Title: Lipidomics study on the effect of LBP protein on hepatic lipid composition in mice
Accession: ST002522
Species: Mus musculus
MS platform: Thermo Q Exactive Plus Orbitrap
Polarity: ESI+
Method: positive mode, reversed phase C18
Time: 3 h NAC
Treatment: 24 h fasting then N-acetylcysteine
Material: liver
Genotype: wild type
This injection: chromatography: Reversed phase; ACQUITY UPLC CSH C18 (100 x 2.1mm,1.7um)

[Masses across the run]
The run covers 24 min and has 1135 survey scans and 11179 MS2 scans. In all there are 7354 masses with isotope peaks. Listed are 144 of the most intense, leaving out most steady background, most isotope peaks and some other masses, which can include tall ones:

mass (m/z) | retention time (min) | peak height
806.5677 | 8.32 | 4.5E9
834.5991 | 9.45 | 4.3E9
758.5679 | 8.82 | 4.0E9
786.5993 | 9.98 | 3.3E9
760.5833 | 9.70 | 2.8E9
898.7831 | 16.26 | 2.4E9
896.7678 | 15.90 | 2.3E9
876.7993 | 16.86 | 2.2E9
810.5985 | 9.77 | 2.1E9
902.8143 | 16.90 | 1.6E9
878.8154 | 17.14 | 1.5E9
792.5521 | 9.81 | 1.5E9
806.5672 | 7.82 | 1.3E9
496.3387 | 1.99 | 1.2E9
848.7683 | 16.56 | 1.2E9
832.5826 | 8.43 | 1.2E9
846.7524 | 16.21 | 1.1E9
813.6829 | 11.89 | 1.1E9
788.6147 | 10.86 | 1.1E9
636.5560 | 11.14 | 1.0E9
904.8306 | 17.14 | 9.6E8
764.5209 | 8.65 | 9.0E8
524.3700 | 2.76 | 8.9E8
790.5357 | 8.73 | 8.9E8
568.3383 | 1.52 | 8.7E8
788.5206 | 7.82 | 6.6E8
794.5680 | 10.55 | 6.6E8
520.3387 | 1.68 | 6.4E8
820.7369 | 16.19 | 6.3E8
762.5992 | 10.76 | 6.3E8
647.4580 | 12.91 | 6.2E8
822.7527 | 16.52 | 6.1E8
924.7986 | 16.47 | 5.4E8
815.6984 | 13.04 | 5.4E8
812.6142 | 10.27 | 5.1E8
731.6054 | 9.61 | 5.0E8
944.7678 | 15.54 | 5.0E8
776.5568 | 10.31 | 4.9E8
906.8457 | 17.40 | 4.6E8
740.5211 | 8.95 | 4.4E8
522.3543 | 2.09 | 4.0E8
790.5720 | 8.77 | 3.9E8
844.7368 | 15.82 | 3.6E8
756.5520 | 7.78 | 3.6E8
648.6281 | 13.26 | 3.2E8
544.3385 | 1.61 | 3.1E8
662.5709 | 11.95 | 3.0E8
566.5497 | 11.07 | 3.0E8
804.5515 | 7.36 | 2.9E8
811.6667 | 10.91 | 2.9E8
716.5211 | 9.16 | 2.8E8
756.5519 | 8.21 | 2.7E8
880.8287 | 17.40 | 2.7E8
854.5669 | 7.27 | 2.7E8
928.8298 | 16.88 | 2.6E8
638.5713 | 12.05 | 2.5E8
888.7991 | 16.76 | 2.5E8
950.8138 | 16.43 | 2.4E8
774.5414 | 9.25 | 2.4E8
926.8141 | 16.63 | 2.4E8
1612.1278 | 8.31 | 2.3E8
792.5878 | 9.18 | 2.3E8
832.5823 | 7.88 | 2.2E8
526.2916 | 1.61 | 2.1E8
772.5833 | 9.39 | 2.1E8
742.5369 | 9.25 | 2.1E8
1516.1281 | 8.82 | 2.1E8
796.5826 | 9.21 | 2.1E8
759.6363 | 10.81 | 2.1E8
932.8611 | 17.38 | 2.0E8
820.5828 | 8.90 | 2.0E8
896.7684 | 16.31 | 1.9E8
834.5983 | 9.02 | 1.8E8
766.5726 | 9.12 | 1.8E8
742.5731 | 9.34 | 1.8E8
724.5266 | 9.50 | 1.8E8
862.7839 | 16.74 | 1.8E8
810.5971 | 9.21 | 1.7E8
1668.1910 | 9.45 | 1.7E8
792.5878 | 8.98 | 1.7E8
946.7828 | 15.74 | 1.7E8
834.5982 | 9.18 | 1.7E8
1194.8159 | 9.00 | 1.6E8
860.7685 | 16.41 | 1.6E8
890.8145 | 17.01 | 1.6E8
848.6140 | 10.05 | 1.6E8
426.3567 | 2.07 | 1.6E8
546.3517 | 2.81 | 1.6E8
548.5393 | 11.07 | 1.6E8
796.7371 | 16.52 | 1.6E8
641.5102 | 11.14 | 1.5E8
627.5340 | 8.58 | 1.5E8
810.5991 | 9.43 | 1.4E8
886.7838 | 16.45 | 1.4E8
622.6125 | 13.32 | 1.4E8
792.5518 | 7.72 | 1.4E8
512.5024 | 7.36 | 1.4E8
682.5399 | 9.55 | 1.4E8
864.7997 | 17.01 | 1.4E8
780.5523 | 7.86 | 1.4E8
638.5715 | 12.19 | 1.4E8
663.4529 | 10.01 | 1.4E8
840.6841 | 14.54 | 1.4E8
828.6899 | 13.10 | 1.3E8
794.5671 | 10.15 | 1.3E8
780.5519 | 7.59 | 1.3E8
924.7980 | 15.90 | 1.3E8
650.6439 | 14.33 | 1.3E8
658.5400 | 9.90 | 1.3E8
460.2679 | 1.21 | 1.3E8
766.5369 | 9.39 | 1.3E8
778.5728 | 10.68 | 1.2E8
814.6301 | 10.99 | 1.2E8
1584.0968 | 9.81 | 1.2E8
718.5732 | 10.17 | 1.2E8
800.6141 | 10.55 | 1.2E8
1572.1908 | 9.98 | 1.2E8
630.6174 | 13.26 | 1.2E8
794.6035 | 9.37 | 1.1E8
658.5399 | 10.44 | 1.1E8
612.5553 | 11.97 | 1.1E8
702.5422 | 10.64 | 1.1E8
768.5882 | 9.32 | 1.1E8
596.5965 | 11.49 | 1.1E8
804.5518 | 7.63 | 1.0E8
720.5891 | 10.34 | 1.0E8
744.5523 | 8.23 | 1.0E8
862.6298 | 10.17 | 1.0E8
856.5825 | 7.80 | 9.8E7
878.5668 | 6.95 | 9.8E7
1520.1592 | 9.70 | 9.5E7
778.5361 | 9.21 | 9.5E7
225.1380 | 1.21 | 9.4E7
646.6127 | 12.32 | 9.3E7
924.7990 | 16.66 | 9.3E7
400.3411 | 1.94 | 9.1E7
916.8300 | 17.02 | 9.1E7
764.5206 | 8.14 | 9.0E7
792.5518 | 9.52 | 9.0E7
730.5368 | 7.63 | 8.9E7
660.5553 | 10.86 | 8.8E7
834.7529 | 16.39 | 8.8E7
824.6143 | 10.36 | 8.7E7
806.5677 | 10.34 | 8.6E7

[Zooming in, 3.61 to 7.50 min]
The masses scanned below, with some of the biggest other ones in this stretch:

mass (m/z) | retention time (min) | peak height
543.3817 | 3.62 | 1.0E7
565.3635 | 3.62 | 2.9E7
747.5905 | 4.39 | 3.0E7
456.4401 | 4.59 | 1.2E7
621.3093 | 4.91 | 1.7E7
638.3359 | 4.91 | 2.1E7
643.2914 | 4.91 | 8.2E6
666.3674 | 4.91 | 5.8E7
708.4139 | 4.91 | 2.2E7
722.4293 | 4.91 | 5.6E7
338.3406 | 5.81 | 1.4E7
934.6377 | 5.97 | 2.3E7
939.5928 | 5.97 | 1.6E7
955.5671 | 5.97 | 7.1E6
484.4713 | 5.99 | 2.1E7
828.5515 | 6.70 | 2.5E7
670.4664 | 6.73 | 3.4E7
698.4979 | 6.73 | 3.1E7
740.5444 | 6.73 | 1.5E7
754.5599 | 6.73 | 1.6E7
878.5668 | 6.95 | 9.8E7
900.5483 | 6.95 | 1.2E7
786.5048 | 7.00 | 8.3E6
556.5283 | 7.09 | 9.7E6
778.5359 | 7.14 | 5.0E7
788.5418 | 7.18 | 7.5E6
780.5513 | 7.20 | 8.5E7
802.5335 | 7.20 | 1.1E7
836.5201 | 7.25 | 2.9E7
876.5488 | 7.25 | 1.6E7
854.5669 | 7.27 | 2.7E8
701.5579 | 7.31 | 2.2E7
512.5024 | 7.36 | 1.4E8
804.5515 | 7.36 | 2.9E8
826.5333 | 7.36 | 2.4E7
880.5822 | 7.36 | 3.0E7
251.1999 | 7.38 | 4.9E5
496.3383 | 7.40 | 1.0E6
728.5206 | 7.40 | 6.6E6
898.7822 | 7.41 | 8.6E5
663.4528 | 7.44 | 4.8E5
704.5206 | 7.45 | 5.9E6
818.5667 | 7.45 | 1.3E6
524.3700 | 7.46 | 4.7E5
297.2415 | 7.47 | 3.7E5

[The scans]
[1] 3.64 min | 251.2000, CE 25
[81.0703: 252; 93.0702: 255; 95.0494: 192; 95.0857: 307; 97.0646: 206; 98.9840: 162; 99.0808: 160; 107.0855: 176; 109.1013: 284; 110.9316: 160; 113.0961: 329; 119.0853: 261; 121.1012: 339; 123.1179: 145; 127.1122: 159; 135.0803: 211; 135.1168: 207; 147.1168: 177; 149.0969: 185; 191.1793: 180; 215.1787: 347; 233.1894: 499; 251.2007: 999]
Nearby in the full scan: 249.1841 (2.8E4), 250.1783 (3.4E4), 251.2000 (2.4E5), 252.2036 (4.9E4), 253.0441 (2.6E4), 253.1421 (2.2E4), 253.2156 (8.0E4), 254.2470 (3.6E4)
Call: Composition C16H27O2+; not identified further.
Peak assignments:
m/z 81.0703 C6H9+
m/z 93.0702 C7H9+
m/z 95.0494 C6H7O+
m/z 95.0857 C7H11+
m/z 97.0646 C6H9O+
m/z 99.0808 C6H11O+
m/z 107.0855 C8H11+
m/z 109.1013 C8H13+
m/z 113.0961 C7H13O+
m/z 119.0853 C9H11+
m/z 121.1012 C9H13+
m/z 123.1179 C9H15+
m/z 127.1122 C8H15O+
m/z 135.0803 C9H11O+
m/z 135.1168 C10H15+
m/z 147.1168 C11H15+
m/z 149.0969 C10H13O+
m/z 191.1793 C14H23+
m/z 233.1894 C16H25O+
m/z 251.2007 C16H27O2+ precursor

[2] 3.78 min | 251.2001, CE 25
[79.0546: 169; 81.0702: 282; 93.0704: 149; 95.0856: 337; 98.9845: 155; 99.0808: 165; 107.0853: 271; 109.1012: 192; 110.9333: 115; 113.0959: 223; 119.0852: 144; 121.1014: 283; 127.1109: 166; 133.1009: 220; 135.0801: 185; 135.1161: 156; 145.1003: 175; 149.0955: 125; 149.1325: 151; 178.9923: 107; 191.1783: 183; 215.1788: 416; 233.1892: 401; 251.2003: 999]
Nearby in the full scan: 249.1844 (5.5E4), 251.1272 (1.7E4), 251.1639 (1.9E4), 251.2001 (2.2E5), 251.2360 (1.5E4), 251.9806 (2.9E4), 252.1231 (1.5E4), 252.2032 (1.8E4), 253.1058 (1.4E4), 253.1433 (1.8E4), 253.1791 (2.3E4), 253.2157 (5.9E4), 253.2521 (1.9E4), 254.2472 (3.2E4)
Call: Composition C16H27O2+; not identified further.
Peak assignments:
m/z 79.0546 C6H7+
m/z 81.0702 C6H9+
m/z 93.0704 C7H9+
m/z 95.0856 C7H11+
m/z 99.0808 C6H11O+
m/z 107.0853 C8H11+
m/z 109.1012 C8H13+
m/z 113.0959 C7H13O+
m/z 119.0852 C9H11+
m/z 121.1014 C9H13+
m/z 133.1009 C10H13+
m/z 135.0801 C9H11O+
m/z 135.1161 C10H15+
m/z 149.0955 C10H13O+
m/z 149.1325 C11H17+
m/z 215.1788 C16H23+
m/z 251.2003 C16H27O2+ precursor
Possible structures for C16H26O2 [M+H]+ (probability):
0.10 Sclareolide, CC1(C)CCCC2(C)C1CCC1(C)OC(=O)CC12
0.90 something else

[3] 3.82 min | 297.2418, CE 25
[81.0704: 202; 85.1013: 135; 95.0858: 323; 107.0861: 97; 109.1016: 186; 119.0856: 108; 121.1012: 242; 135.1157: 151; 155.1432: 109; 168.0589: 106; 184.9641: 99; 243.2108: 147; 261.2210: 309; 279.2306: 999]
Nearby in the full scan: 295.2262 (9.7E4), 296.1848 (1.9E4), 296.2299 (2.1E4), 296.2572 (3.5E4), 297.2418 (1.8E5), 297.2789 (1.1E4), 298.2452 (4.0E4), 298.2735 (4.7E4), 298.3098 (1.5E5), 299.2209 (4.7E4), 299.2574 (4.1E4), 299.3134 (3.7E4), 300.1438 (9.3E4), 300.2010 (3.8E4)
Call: Composition C18H33O3+; not identified further.
Peak assignments:
m/z 81.0704 C6H9+
m/z 85.1013 C6H13+
m/z 95.0858 C7H11+
m/z 107.0861 C8H11+
m/z 109.1016 C8H13+
m/z 119.0856 C9H11+
m/z 121.1012 C9H13+
m/z 155.1432 C10H19O+
m/z 243.2108 C18H27+
m/z 261.2210 C18H29O+

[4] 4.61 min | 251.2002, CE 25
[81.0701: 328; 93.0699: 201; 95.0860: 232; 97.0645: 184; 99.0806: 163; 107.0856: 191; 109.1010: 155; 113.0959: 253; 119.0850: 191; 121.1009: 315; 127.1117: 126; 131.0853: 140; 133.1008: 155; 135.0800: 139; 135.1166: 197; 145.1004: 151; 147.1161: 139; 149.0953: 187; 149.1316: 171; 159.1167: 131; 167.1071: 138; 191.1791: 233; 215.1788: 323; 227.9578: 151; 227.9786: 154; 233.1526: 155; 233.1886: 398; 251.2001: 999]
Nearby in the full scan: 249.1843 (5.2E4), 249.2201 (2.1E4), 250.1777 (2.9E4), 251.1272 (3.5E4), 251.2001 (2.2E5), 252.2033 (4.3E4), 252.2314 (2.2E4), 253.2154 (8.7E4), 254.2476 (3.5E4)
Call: Composition C16H27O2+; not identified further.
Peak assignments:
m/z 81.0701 C6H9+
m/z 93.0699 C7H9+
m/z 95.0860 C7H11+
m/z 97.0645 C6H9O+
m/z 99.0806 C6H11O+
m/z 107.0856 C8H11+
m/z 109.1010 C8H13+
m/z 113.0959 C7H13O+
m/z 119.0850 C9H11+
m/z 121.1009 C9H13+
m/z 127.1117 C8H15O+
m/z 131.0853 C10H11+
m/z 133.1008 C10H13+
m/z 135.0800 C9H11O+
m/z 135.1166 C10H15+
m/z 147.1161 C11H15+
m/z 167.1071 C10H15O2+
m/z 191.1791 C14H23+
m/z 251.2001 C16H27O2+ precursor

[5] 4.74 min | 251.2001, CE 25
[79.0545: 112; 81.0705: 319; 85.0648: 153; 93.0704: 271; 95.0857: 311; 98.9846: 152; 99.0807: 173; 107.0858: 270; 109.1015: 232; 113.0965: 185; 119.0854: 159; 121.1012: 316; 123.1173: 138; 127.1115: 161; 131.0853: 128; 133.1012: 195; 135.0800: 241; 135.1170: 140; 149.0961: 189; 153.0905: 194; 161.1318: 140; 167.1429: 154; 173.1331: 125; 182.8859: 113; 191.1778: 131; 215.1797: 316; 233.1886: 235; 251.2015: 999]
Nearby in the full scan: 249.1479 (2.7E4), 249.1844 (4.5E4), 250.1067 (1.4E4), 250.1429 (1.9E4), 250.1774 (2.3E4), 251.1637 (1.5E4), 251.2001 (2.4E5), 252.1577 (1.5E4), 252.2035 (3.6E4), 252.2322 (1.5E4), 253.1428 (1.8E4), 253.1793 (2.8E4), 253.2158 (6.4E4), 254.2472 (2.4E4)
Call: Composition C16H27O2+; not identified further.
Peak assignments:
m/z 79.0545 C6H7+
m/z 81.0705 C6H9+
m/z 85.0648 C5H9O+
m/z 93.0704 C7H9+
m/z 95.0857 C7H11+
m/z 99.0807 C6H11O+
m/z 107.0858 C8H11+
m/z 109.1015 C8H13+
m/z 113.0965 C7H13O+
m/z 119.0854 C9H11+
m/z 121.1012 C9H13+
m/z 123.1173 C9H15+
m/z 127.1115 C8H15O+
m/z 131.0853 C10H11+
m/z 133.1012 C10H13+
m/z 135.0800 C9H11O+
m/z 135.1170 C10H15+
m/z 149.0961 C10H13O+
m/z 153.0905 C9H13O2+
m/z 161.1318 C12H17+
m/z 167.1429 C11H19O+
m/z 173.1331 C13H17+
m/z 215.1797 C16H23+
m/z 251.2015 C16H27O2+ precursor

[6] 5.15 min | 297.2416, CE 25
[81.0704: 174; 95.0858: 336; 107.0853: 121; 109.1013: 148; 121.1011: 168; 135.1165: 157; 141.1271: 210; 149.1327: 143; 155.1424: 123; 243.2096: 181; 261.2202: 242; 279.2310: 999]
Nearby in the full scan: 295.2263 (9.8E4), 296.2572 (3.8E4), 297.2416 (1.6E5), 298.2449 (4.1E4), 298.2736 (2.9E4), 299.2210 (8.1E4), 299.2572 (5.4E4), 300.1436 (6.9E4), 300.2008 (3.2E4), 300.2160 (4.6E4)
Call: Composition C18H33O3+; not identified further.
Peak assignments:
m/z 81.0704 C6H9+
m/z 95.0858 C7H11+
m/z 107.0853 C8H11+
m/z 109.1013 C8H13+
m/z 121.1011 C9H13+
m/z 135.1165 C10H15+
m/z 141.1271 C9H17O+
m/z 149.1327 C11H17+
m/z 155.1424 C10H19O+

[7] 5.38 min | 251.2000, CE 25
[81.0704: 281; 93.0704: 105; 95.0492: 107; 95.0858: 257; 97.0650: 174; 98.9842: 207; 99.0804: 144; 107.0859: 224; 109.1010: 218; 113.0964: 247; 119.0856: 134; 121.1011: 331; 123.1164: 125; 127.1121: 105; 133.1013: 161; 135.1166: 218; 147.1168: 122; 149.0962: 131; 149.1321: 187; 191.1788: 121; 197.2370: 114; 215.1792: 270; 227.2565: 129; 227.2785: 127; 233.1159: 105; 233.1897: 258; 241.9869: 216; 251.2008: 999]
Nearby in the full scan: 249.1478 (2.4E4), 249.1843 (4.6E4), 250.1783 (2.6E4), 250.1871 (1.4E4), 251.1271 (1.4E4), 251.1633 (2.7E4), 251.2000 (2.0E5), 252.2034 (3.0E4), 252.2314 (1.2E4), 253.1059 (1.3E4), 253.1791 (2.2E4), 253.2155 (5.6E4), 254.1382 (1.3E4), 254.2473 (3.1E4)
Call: Composition C16H27O2+; not identified further.
Peak assignments:
m/z 81.0704 C6H9+
m/z 93.0704 C7H9+
m/z 95.0492 C6H7O+
m/z 95.0858 C7H11+
m/z 97.0650 C6H9O+
m/z 99.0804 C6H11O+
m/z 107.0859 C8H11+
m/z 109.1010 C8H13+
m/z 113.0964 C7H13O+
m/z 119.0856 C9H11+
m/z 121.1011 C9H13+
m/z 123.1164 C9H15+
m/z 127.1121 C8H15O+
m/z 133.1013 C10H13+
m/z 135.1166 C10H15+
m/z 147.1168 C11H15+
m/z 149.0962 C10H13O+
m/z 149.1321 C11H17+
m/z 215.1792 C16H23+
m/z 233.1897 C16H25O+
m/z 251.2008 C16H27O2+ precursor

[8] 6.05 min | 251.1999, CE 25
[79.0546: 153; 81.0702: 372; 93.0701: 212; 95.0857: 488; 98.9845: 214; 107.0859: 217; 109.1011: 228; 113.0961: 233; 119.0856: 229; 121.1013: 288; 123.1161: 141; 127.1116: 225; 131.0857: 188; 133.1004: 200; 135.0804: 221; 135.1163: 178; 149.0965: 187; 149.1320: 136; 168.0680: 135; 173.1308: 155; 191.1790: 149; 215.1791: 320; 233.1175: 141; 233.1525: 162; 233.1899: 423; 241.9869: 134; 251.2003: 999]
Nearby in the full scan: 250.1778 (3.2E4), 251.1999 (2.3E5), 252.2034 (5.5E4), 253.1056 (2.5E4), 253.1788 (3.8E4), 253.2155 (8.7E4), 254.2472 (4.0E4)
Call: Composition C16H27O2+; not identified further.
Peak assignments:
m/z 79.0546 C6H7+
m/z 81.0702 C6H9+
m/z 93.0701 C7H9+
m/z 95.0857 C7H11+
m/z 107.0859 C8H11+
m/z 109.1011 C8H13+
m/z 113.0961 C7H13O+
m/z 119.0856 C9H11+
m/z 121.1013 C9H13+
m/z 123.1161 C9H15+
m/z 127.1116 C8H15O+
m/z 131.0857 C10H11+
m/z 135.0804 C9H11O+
m/z 135.1163 C10H15+
m/z 149.0965 C10H13O+
m/z 149.1320 C11H17+
m/z 191.1790 C14H23+
m/z 215.1791 C16H23+
m/z 233.1899 C16H25O+
m/z 251.2003 C16H27O2+ precursor

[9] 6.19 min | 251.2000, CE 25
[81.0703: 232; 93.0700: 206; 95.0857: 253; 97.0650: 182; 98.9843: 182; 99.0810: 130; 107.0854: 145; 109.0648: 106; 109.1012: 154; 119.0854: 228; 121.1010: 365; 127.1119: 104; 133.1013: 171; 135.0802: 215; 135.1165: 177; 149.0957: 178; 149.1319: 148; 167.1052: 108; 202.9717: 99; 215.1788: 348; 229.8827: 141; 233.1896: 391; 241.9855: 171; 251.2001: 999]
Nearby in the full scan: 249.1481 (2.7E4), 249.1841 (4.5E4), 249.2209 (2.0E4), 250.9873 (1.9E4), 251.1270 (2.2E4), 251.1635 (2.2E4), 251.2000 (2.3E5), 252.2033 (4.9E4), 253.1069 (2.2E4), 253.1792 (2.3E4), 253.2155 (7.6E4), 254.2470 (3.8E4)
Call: Composition C16H27O2+; not identified further.
Peak assignments:
m/z 81.0703 C6H9+
m/z 93.0700 C7H9+
m/z 95.0857 C7H11+
m/z 97.0650 C6H9O+
m/z 99.0810 C6H11O+
m/z 107.0854 C8H11+
m/z 109.0648 C7H9O+
m/z 109.1012 C8H13+
m/z 119.0854 C9H11+
m/z 121.1010 C9H13+
m/z 127.1119 C8H15O+
m/z 133.1013 C10H13+
m/z 135.0802 C9H11O+
m/z 135.1165 C10H15+
m/z 149.0957 C10H13O+
m/z 149.1319 C11H17+
m/z 215.1788 C16H23+
m/z 233.1896 C16H25O+
m/z 251.2001 C16H27O2+ precursor

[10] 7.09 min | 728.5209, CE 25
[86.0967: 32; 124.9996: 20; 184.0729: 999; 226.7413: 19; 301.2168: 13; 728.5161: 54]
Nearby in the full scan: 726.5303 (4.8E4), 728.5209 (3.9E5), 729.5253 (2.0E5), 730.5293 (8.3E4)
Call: PC 32:3, C40H74NO8P, [M+H]+; phosphatidylcholine by its class-specific fragments.
Peak assignments:
m/z 184.0729 C5H15NO4P+
m/z 728.5161 C40H75NO8P+ precursor

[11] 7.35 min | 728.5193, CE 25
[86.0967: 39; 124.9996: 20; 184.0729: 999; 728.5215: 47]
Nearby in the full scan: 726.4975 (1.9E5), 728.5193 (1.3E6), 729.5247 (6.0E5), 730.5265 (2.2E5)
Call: Lipid PC 32:3 (C40H74NO8P, [M+H]+); chains and positions are not fixed.
Peak assignments:
m/z 184.0729 C5H15NO4P+
m/z 728.5215 C40H75NO8P+ precursor

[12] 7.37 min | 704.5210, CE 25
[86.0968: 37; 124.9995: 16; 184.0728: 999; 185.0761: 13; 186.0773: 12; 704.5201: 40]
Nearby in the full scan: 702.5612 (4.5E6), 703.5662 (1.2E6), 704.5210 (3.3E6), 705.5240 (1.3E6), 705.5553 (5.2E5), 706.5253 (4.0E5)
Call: Lipid: PC 30:1 (C38H74NO8P, [M+H]+).
Peak assignments:
m/z 184.0728 C5H15NO4P+
m/z 704.5201 C38H75NO8P+ precursor

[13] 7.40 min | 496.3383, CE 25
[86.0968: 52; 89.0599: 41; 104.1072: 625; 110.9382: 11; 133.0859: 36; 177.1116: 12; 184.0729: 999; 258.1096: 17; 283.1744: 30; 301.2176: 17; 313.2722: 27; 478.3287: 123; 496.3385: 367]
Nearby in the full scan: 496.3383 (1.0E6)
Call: [M+H]+ of LPC 16:0, C24H50NO7P (rule-based lipid annotation).
Peak assignments:
m/z 86.0968 C5H12N+
m/z 104.1072 C5H14NO+
m/z 184.0729 C5H15NO4P+
m/z 478.3287 C24H49NO6P+
m/z 496.3385 C24H51NO7P+ precursor

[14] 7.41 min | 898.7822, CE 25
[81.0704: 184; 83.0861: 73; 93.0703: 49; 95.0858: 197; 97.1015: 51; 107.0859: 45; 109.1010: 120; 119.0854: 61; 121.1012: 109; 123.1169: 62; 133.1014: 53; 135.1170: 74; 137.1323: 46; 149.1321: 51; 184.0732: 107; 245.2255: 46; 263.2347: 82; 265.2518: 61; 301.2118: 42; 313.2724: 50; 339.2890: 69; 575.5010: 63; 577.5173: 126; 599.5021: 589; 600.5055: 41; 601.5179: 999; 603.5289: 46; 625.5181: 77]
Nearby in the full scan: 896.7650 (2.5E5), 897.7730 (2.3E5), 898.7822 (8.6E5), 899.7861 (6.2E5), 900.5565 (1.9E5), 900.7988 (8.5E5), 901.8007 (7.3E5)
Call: Level 3: TG 54:5 | C57H100O6 | [M+NH4]+. Sum composition; the individual chains are not resolved.
Peak assignments:
m/z 81.0704 C6H9+
m/z 83.0861 C6H11+
m/z 93.0703 C7H9+
m/z 95.0858 C7H11+
m/z 97.1015 C7H13+
m/z 107.0859 C8H11+
m/z 109.1010 C8H13+
m/z 119.0854 C9H11+
m/z 121.1012 C9H13+
m/z 123.1169 C9H15+
m/z 133.1014 C10H13+
m/z 135.1170 C10H15+
m/z 137.1323 C10H17+
m/z 149.1321 C11H17+
m/z 339.2890 C21H39O3+
m/z 599.5021 C39H67O4+
m/z 601.5179 C39H69O4+
m/z 625.5181 C41H69O4+

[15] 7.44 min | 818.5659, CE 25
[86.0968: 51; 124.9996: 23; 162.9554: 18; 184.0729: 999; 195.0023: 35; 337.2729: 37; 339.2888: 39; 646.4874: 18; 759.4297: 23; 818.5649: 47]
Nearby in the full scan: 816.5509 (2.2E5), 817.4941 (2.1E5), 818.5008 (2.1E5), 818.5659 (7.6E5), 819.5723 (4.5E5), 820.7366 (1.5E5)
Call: Composition C47H81NO8P+; not identified further. Class: Glycerophospholipids.
Peak assignments:
m/z 86.0968 C5H12N+
m/z 184.0729 C5H15NO4P+
m/z 818.5649 C47H81NO8P+ precursor

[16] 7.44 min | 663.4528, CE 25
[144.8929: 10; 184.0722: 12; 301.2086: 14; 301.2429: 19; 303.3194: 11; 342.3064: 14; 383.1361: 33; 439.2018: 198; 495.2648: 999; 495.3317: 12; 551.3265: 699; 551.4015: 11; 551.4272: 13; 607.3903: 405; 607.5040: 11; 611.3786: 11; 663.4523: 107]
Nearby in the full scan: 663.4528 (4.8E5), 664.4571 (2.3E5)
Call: Putatively Tris(2,4-di-tert-butylphenyl)phosphate (C42H63O4P, [M+H]+): CC(C)(C)c1ccc(OP(=O)(Oc2ccc(C(C)(C)C)cc2C(C)(C)C)Oc2ccc(C(C)(C)C)cc2C(C)(C)C)c(C(C)(C)C)c1.
Peak assignments:
m/z 495.2648 C30H40O4P+
m/z 607.3903 C38H56O4P+
m/z 663.4523 C42H64O4P+ precursor

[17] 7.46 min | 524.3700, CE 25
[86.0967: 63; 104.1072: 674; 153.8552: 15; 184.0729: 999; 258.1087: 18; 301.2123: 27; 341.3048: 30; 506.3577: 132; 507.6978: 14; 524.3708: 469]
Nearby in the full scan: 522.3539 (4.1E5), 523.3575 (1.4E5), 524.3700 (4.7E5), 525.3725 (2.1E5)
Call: lysophosphatidylcholine; LPC 18:0; C26H54NO7P; [M+H]+. Branching and the place of the chain on the backbone are not determined.
Peak assignments:
m/z 86.0967 C5H12N+
m/z 104.1072 C5H14NO+
m/z 184.0729 C5H15NO4P+
m/z 524.3708 C26H55NO7P+ precursor

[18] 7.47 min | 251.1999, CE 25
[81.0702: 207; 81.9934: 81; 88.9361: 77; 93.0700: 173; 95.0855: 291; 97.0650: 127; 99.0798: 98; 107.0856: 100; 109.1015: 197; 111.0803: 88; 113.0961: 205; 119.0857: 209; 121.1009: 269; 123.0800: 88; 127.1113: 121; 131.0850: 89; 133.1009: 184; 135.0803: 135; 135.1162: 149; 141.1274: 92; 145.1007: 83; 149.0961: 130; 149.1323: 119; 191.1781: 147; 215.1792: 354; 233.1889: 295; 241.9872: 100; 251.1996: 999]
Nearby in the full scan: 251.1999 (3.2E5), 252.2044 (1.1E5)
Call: Composition C16H27O2+; not identified further.
Peak assignments:
m/z 81.0702 C6H9+
m/z 93.0700 C7H9+
m/z 95.0855 C7H11+
m/z 97.0650 C6H9O+
m/z 99.0798 C6H11O+
m/z 107.0856 C8H11+
m/z 109.1015 C8H13+
m/z 111.0803 C7H11O+
m/z 113.0961 C7H13O+
m/z 119.0857 C9H11+
m/z 121.1009 C9H13+
m/z 123.0800 C8H11O+
m/z 127.1113 C8H15O+
m/z 131.0850 C10H11+
m/z 133.1009 C10H13+
m/z 135.0803 C9H11O+
m/z 135.1162 C10H15+
m/z 141.1274 C9H17O+
m/z 149.0961 C10H13O+
m/z 149.1323 C11H17+
m/z 215.1792 C16H23+
m/z 251.1996 C16H27O2+ precursor

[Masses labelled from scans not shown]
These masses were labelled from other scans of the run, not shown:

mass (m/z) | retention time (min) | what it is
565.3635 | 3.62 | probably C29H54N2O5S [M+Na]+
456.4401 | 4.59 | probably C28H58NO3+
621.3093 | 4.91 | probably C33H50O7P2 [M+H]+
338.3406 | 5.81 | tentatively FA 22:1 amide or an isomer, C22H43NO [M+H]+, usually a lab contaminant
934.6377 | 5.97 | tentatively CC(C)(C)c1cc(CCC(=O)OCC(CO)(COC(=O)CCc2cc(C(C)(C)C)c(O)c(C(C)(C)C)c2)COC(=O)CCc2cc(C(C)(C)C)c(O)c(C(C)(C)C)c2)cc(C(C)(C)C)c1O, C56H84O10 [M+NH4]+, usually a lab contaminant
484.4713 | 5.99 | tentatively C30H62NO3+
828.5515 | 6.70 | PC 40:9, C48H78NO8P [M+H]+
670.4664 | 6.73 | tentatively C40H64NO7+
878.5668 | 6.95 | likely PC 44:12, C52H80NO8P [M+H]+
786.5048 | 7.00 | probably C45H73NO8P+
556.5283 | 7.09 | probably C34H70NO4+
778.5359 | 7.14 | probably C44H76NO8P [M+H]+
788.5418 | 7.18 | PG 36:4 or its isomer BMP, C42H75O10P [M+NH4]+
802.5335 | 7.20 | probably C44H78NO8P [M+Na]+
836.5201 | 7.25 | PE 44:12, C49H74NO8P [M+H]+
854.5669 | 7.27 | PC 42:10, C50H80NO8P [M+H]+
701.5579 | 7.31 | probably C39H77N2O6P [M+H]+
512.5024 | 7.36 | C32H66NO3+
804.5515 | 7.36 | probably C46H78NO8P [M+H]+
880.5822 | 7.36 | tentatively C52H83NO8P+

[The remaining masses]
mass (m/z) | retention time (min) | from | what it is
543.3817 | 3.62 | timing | probably [M+H]+ of the molecule that gives 565.3635 (C29H54N2O5S)
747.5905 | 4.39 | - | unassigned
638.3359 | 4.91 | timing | probably [M+NH4]+ of the molecule that gives 621.3093 (C33H50O7P2)
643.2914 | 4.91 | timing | probably [M+Na]+ of the molecule that gives 621.3093 (C33H50O7P2)
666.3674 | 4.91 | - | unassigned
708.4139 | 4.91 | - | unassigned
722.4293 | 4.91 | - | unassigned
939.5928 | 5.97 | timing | probably [M+Na]+ of the molecule that gives 934.6377 (C56H84O10), usually a lab contaminant
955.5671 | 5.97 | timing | probably [M+K]+ of the molecule that gives 934.6377 (C56H84O10), usually a lab contaminant
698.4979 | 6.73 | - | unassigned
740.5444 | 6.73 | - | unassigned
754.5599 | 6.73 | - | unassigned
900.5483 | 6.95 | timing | probably [M+Na]+ of the molecule that gives 878.5668 (likely PC 44:12)
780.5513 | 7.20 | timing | probably [M+H]+ of the molecule that gives 802.5335 (C44H78NO8P)
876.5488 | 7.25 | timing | probably [M+Na]+ of the molecule that gives 854.5669 (PC 42:10)
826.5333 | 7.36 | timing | probably [M+Na]+ of the molecule that gives 804.5515 (C46H78NO8P)
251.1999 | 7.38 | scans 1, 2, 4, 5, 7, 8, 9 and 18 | C16H27O2+
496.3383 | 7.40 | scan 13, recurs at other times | LPC 16:0, C24H50NO7P [M+H]+ (perhaps background, or a peak's tail)
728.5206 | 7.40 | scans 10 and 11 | PC 32:3, C40H74NO8P [M+H]+
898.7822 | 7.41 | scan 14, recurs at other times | TG 54:5, C57H100O6 [M+NH4]+ (perhaps background, or a peak's tail)
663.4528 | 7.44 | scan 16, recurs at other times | putatively Tris(2,4-di-tert-butylphenyl)phosphate, C42H63O4P [M+H]+, usually a lab contaminant (perhaps background, or a peak's tail)
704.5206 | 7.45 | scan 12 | PC 30:1, C38H74NO8P [M+H]+
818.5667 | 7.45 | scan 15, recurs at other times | C47H81NO8P+ (perhaps background, or a peak's tail)
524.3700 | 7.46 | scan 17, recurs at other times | LPC 18:0, C26H54NO7P [M+H]+ (perhaps background, or a peak's tail)
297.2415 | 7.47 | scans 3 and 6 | C18H33O3+

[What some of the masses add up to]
- At 3.62 min, 2 masses probably come from one molecule, C29H54N2O5S: 565.3635 [M+Na]+ and 543.3817 [M+H]+.
- At 4.91 min, 3 masses probably come from one molecule, C33H50O7P2: 621.3093 [M+H]+, 643.2914 [M+Na]+ and 638.3359 [M+NH4]+.
- At 5.97 min, 3 masses probably come from one molecule, tentatively CC(C)(C)c1cc(CCC(=O)OCC(CO)(COC(=O)CCc2cc(C(C)(C)C)c(O)c(C(C)(C)C)c2)COC(=O)CCc2cc(C(C)(C)C)c(O)c(C(C)(C)C)c2)cc(C(C)(C)C)c1O (C56H84O10), usually a lab contaminant: 934.6377 [M+NH4]+, 939.5928 [M+Na]+ and 955.5671 [M+K]+.
- At 6.95 min, 2 masses probably come from one molecule, likely PC 44:12 (C52H80NO8P): 878.5668 [M+H]+ and 900.5483 [M+Na]+.
- At 7.20 min, 2 masses probably come from one molecule, C44H78NO8P: 802.5335 [M+Na]+ and 780.5513 [M+H]+.
- At 7.27 min, 2 masses probably come from one molecule, PC 42:10 (C50H80NO8P): 854.5669 [M+H]+ and 876.5488 [M+Na]+.
- At 7.36 min, 2 masses probably come from one molecule, C46H78NO8P: 804.5515 [M+H]+ and 826.5333 [M+Na]+.